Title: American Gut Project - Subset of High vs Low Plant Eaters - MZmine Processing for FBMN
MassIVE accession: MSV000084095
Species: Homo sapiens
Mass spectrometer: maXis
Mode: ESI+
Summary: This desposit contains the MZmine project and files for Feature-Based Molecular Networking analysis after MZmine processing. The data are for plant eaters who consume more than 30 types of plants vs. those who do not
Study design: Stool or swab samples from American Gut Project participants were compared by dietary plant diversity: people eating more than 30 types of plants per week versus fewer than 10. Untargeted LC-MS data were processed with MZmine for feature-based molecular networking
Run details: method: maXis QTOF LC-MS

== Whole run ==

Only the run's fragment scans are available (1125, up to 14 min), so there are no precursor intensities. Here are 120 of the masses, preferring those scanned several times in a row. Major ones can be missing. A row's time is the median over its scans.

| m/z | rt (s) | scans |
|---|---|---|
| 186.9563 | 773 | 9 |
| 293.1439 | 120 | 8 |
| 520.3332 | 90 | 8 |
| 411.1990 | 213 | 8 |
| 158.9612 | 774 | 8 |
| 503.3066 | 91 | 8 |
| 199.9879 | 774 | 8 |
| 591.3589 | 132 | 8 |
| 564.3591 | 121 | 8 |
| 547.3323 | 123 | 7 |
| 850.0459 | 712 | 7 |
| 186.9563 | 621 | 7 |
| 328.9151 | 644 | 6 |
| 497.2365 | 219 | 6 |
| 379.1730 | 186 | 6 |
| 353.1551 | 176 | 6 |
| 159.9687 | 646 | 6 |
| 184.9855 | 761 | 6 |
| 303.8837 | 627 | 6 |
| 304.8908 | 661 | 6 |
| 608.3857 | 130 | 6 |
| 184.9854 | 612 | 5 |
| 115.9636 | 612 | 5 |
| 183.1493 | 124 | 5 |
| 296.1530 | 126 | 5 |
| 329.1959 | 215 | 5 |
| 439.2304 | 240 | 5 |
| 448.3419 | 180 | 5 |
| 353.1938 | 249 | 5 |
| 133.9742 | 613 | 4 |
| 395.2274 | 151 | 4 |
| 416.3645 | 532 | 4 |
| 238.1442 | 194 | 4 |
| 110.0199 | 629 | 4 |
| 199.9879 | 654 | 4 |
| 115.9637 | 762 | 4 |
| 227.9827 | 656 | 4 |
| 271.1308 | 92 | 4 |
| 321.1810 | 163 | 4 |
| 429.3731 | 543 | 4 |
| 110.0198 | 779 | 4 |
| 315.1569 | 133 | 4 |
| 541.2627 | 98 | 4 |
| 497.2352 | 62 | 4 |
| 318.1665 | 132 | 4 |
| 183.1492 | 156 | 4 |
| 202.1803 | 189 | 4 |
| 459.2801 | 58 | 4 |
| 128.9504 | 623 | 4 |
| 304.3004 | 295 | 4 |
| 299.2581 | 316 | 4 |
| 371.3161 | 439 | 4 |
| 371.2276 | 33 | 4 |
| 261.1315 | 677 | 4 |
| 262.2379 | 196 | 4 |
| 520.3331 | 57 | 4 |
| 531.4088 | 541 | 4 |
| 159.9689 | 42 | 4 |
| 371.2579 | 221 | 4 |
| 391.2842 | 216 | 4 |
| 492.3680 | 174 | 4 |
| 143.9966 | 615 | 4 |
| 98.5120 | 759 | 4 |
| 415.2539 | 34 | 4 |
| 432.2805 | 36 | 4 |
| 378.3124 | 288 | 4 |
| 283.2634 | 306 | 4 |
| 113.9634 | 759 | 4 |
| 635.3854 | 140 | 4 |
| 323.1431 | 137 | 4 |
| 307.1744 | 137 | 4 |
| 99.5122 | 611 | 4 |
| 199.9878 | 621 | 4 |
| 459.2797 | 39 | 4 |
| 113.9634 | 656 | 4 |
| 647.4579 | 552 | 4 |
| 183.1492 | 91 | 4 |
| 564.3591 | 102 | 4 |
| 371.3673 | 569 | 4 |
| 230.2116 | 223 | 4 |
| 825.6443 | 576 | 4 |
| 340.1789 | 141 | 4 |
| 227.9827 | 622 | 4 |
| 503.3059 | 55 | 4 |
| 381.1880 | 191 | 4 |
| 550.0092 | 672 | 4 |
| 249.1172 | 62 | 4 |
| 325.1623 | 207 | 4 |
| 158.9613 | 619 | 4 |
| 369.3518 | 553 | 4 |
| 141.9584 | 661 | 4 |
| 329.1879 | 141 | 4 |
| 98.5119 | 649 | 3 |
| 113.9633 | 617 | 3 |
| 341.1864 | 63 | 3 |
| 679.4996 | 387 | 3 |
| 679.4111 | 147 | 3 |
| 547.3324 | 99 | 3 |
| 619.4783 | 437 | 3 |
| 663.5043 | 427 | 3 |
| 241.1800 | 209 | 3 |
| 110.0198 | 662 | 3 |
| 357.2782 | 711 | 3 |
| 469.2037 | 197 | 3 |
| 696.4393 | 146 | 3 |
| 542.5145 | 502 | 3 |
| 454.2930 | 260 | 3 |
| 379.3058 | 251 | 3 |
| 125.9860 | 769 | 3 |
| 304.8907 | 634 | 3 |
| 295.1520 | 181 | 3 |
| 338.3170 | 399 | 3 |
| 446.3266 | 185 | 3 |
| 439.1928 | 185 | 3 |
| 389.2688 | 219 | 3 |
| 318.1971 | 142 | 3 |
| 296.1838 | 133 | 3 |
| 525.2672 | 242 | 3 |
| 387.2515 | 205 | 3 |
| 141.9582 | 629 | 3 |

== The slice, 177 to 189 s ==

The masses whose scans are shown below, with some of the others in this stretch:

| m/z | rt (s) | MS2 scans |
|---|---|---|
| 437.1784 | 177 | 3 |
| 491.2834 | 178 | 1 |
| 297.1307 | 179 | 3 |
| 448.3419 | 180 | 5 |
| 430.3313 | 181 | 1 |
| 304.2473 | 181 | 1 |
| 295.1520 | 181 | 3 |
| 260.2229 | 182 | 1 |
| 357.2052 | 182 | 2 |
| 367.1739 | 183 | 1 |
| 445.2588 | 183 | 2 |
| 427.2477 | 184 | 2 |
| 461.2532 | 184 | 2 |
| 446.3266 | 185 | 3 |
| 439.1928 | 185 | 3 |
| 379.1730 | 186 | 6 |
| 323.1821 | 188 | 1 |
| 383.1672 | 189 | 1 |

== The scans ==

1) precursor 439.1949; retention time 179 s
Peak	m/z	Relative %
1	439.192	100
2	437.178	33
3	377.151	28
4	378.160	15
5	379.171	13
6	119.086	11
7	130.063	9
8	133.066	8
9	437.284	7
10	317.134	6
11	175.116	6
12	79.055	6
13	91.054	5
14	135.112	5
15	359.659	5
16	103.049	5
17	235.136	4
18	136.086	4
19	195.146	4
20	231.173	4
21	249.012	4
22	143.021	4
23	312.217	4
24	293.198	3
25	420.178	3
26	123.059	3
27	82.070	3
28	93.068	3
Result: Best ion formula, uncertain: C20H32NaO9+. A better scan would help confirm this.

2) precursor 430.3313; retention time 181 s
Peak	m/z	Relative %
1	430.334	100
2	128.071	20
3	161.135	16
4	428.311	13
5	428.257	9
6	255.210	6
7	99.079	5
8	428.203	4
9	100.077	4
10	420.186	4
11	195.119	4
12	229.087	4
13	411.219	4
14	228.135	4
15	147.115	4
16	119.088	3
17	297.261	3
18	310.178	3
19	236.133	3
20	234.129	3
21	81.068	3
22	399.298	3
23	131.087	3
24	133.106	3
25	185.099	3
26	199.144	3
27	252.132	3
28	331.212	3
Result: Small ions: 128.071 C6H10NO2+.

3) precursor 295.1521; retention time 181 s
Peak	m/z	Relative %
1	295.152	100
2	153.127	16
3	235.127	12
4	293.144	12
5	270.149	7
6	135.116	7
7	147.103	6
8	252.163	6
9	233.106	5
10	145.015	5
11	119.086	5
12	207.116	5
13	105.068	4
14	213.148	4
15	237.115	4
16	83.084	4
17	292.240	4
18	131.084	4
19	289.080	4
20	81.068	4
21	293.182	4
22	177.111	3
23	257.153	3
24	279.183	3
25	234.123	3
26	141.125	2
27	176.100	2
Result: Best ion formula, uncertain: C14H24NaO5+. A better scan would help confirm this.

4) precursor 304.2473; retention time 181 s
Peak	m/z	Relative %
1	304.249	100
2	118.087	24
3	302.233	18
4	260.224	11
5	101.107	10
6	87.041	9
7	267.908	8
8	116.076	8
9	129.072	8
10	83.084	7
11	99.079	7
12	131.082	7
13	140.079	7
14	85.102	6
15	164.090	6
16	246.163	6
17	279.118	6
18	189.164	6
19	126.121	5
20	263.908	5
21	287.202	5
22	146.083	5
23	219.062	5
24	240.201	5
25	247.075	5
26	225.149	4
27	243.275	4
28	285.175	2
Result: Small ions: 101.107 C5H13N2+, 83.084 C6H11+.

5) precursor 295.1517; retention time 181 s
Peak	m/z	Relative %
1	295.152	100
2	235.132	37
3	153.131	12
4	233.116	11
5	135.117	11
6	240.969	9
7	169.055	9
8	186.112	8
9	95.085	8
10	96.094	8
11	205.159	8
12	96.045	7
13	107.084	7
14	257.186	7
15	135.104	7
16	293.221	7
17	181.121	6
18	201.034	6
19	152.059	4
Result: Composition C14H24NaO5+; not identified further. A better scan would help confirm this.

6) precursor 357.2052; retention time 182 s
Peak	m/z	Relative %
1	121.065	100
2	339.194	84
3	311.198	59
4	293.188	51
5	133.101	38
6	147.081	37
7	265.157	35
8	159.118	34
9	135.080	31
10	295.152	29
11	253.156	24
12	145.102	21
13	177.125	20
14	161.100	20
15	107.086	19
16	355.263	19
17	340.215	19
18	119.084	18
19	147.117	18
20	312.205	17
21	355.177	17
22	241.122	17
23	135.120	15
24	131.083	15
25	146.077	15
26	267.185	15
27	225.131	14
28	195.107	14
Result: C22H29O4+; most likely C22H28O4 as [M+H]+. No structure assigned. Estimated probability 0.88.
Peaks:
- 339.194 = C22H27O3+
- 311.198 = C21H27O2+
- 293.188 = C21H25O+
- 265.157 = C19H21O+
- 241.122 = C16H17O2+
- 147.117 = C11H15+
- 147.081 = C10H11O+
- 135.080 = C9H11O+
- 133.101 = C10H13+
- 121.065 = C8H9O+
- 107.086 = C8H11+
Candidates for C22H28O4 [M+H]+, with the chance of each:
- CC1CC2C3CCC4=CC(=O)C=CC4(C)C34OC4CC2(C)C1C(=O)CO 0.31
- CC1CC2C3CCC4=CC(=O)C=CC4(C)C3C=CC2(C)C1(O)C(=O)CO 0.09
- CC(=O)C1(OC=O)CCC2C3CCC4=CC(=O)C=CC4(C)C3CCC21C 0.03
- other 0.57

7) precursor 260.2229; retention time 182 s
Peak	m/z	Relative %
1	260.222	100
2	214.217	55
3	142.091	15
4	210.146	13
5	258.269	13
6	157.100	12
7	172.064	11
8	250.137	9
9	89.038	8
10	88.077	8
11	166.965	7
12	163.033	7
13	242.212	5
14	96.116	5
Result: Best ion formula, uncertain: C14H30NO3+.

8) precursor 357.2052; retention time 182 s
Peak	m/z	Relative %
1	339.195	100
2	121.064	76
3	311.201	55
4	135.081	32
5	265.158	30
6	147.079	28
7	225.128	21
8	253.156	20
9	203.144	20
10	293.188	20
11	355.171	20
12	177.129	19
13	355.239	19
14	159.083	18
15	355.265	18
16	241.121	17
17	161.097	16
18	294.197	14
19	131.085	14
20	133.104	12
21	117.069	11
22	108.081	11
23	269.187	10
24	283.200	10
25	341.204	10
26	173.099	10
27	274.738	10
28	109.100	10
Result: Composition C22H29O4+; not identified further. Estimated probability 1.00. Class: Steroids and steroid derivatives.
Peaks:
- 339.195 = C22H27O3+
- 311.201 = C21H27O2+
- 294.197 = C21H26O+•
- 293.188 = C21H25O+
- 265.158 = C19H21O+
- 253.156 = C18H21O+
- 241.121 = C16H17O2+
- 147.079 = C10H11O+
- 135.081 = C9H11O+
- 131.085 = C10H11+
- 121.064 = C8H9O+
- 117.069 = C9H9+
- 109.100 = C8H13+

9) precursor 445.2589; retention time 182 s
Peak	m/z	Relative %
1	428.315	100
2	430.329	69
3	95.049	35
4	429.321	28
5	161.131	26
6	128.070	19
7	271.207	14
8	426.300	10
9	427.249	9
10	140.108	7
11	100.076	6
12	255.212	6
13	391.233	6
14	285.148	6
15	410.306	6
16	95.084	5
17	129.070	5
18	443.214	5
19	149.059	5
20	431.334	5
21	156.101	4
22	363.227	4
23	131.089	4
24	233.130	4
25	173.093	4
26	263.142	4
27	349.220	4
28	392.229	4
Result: Small ions: 161.131 C12H17+, 129.070 C10H9+, 100.076 C5H10NO+, 95.049 C6H7O+.

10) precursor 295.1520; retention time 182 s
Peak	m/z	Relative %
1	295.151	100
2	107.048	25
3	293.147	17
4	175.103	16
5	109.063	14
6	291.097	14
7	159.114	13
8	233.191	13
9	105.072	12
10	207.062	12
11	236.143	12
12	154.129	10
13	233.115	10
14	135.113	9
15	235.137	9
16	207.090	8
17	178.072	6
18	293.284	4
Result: Best ion formula, uncertain: C14H24NaO5+. A better scan would help confirm this.

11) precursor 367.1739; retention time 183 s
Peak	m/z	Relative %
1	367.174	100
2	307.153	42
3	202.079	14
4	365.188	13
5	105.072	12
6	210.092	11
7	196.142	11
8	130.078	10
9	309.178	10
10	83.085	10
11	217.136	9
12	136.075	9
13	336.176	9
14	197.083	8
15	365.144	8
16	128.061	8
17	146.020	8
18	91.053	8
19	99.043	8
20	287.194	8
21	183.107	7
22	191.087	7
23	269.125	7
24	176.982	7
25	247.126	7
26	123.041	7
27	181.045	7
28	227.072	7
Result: Best ion formula, uncertain: C17H28NaO7+. A better scan would help confirm this.

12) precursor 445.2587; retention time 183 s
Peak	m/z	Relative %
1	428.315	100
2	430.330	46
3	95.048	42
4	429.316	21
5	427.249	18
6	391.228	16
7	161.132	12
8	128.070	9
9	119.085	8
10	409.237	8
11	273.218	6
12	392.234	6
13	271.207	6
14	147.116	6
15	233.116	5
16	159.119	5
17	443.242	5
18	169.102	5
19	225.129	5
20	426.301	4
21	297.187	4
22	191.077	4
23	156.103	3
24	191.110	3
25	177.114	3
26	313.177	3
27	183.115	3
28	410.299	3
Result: Precursor loses H2O to 427.249. Small ions: 161.132 C12H17+, 147.116 C11H15+, 119.085 C9H11+.

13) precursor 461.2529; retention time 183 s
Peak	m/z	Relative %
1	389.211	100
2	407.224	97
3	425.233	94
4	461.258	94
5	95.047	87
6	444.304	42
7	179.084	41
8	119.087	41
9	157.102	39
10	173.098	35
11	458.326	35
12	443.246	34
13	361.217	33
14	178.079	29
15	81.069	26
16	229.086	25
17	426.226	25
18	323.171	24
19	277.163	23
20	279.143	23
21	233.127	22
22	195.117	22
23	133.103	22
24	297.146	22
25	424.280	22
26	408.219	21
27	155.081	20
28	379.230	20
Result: Small ions: 157.102 C12H13+, 81.069 C6H9+.

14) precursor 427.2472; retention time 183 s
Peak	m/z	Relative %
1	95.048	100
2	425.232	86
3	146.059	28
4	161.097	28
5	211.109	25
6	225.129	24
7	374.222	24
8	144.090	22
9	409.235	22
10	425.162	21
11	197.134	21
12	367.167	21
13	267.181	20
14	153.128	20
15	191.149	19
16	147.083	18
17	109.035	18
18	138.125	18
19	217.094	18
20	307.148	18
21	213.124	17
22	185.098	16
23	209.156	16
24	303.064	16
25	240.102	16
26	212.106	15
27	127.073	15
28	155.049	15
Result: Precursor loses H2O to 409.235.

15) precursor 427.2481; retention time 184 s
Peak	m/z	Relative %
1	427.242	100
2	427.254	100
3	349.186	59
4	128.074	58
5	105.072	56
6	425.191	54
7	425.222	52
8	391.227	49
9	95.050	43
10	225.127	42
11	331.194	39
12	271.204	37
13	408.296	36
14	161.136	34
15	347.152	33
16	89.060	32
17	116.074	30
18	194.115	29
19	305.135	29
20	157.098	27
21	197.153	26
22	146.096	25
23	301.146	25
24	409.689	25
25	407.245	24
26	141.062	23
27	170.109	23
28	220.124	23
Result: Best ion formula, uncertain: C26H35O5+. Much of the strong signal is not assigned to this ion.

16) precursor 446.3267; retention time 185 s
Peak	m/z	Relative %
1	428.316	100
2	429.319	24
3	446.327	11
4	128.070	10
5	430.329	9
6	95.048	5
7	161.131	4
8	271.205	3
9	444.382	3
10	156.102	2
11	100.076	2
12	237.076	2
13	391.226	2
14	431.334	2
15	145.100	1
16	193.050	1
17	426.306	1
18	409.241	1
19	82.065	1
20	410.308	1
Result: Composition C27H44NO4+; not identified further. Estimated probability 1.00. Class: Steroids and steroid derivatives.
Peaks:
- 446.327 = C27H44NO4+ (precursor)
- 428.316 = C27H42NO3+
- 161.131 = C12H17+
- 128.070 = C6H10NO2+
- 95.048 = C6H7O+

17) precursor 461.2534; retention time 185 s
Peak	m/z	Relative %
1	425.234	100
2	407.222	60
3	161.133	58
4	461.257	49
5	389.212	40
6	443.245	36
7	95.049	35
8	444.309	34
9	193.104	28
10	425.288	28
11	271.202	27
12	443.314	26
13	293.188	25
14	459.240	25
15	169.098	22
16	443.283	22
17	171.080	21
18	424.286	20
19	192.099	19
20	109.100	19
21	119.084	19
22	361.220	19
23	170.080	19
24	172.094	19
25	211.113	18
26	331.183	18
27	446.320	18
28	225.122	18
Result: Composition C26H37O7+; not identified further.

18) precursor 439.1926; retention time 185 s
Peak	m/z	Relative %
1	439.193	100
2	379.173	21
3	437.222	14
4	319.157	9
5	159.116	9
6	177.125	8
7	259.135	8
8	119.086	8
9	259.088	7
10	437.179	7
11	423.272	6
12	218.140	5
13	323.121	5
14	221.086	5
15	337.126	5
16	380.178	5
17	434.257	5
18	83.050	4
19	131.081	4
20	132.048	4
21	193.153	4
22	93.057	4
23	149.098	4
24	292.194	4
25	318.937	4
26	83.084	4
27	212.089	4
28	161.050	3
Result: Best ion formula, uncertain: C20H32NaO9+. A better scan would help confirm this.

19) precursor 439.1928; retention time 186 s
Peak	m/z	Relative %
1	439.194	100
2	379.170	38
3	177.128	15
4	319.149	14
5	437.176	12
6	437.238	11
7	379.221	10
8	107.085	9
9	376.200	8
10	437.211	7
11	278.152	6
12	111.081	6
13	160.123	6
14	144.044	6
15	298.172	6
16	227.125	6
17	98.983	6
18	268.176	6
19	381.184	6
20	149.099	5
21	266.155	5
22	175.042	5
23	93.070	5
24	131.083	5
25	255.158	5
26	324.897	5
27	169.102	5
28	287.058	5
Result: Composition C20H32NaO9+; not identified further. A better scan would help confirm this.

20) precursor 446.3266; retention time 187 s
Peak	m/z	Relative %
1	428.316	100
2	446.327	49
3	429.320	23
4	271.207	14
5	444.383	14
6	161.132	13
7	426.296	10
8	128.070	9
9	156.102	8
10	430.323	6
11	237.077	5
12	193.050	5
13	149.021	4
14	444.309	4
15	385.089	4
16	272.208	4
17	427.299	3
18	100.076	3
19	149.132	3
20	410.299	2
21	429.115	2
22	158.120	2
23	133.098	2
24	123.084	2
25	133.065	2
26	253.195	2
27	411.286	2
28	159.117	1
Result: Composition C27H44NO4+; not identified further. Estimated probability 1.00.
Peaks:
- 446.327 = C27H44NO4+ (precursor)
- 428.316 = C27H42NO3+
- 161.132 = C12H17+
- 156.102 = C8H14NO2+
- 128.070 = C6H10NO2+

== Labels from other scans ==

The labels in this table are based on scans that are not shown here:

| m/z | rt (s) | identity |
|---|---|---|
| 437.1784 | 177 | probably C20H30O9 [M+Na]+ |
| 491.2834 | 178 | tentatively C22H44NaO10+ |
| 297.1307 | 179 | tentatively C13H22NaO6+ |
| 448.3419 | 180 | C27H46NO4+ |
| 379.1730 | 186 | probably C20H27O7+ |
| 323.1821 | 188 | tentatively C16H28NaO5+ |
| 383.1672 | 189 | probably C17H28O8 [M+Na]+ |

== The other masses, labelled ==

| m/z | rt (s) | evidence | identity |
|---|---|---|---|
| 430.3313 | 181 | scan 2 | unlabelled |
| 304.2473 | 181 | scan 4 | unlabelled |
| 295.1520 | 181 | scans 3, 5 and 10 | tentatively C14H24NaO5+ |
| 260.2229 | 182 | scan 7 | tentatively C14H30NO3+ |
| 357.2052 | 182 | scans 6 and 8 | probably C22H28O4 [M+H]+ |
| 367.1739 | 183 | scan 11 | tentatively C17H28NaO7+ |
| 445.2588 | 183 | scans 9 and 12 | unlabelled |
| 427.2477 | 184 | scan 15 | tentatively C26H35O5+ (the spectrum may be mixed) |
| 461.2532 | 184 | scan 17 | probably C26H37O7+ |
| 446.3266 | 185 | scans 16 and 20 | C27H44NO4+ |
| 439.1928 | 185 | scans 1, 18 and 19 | tentatively C20H32NaO9+ |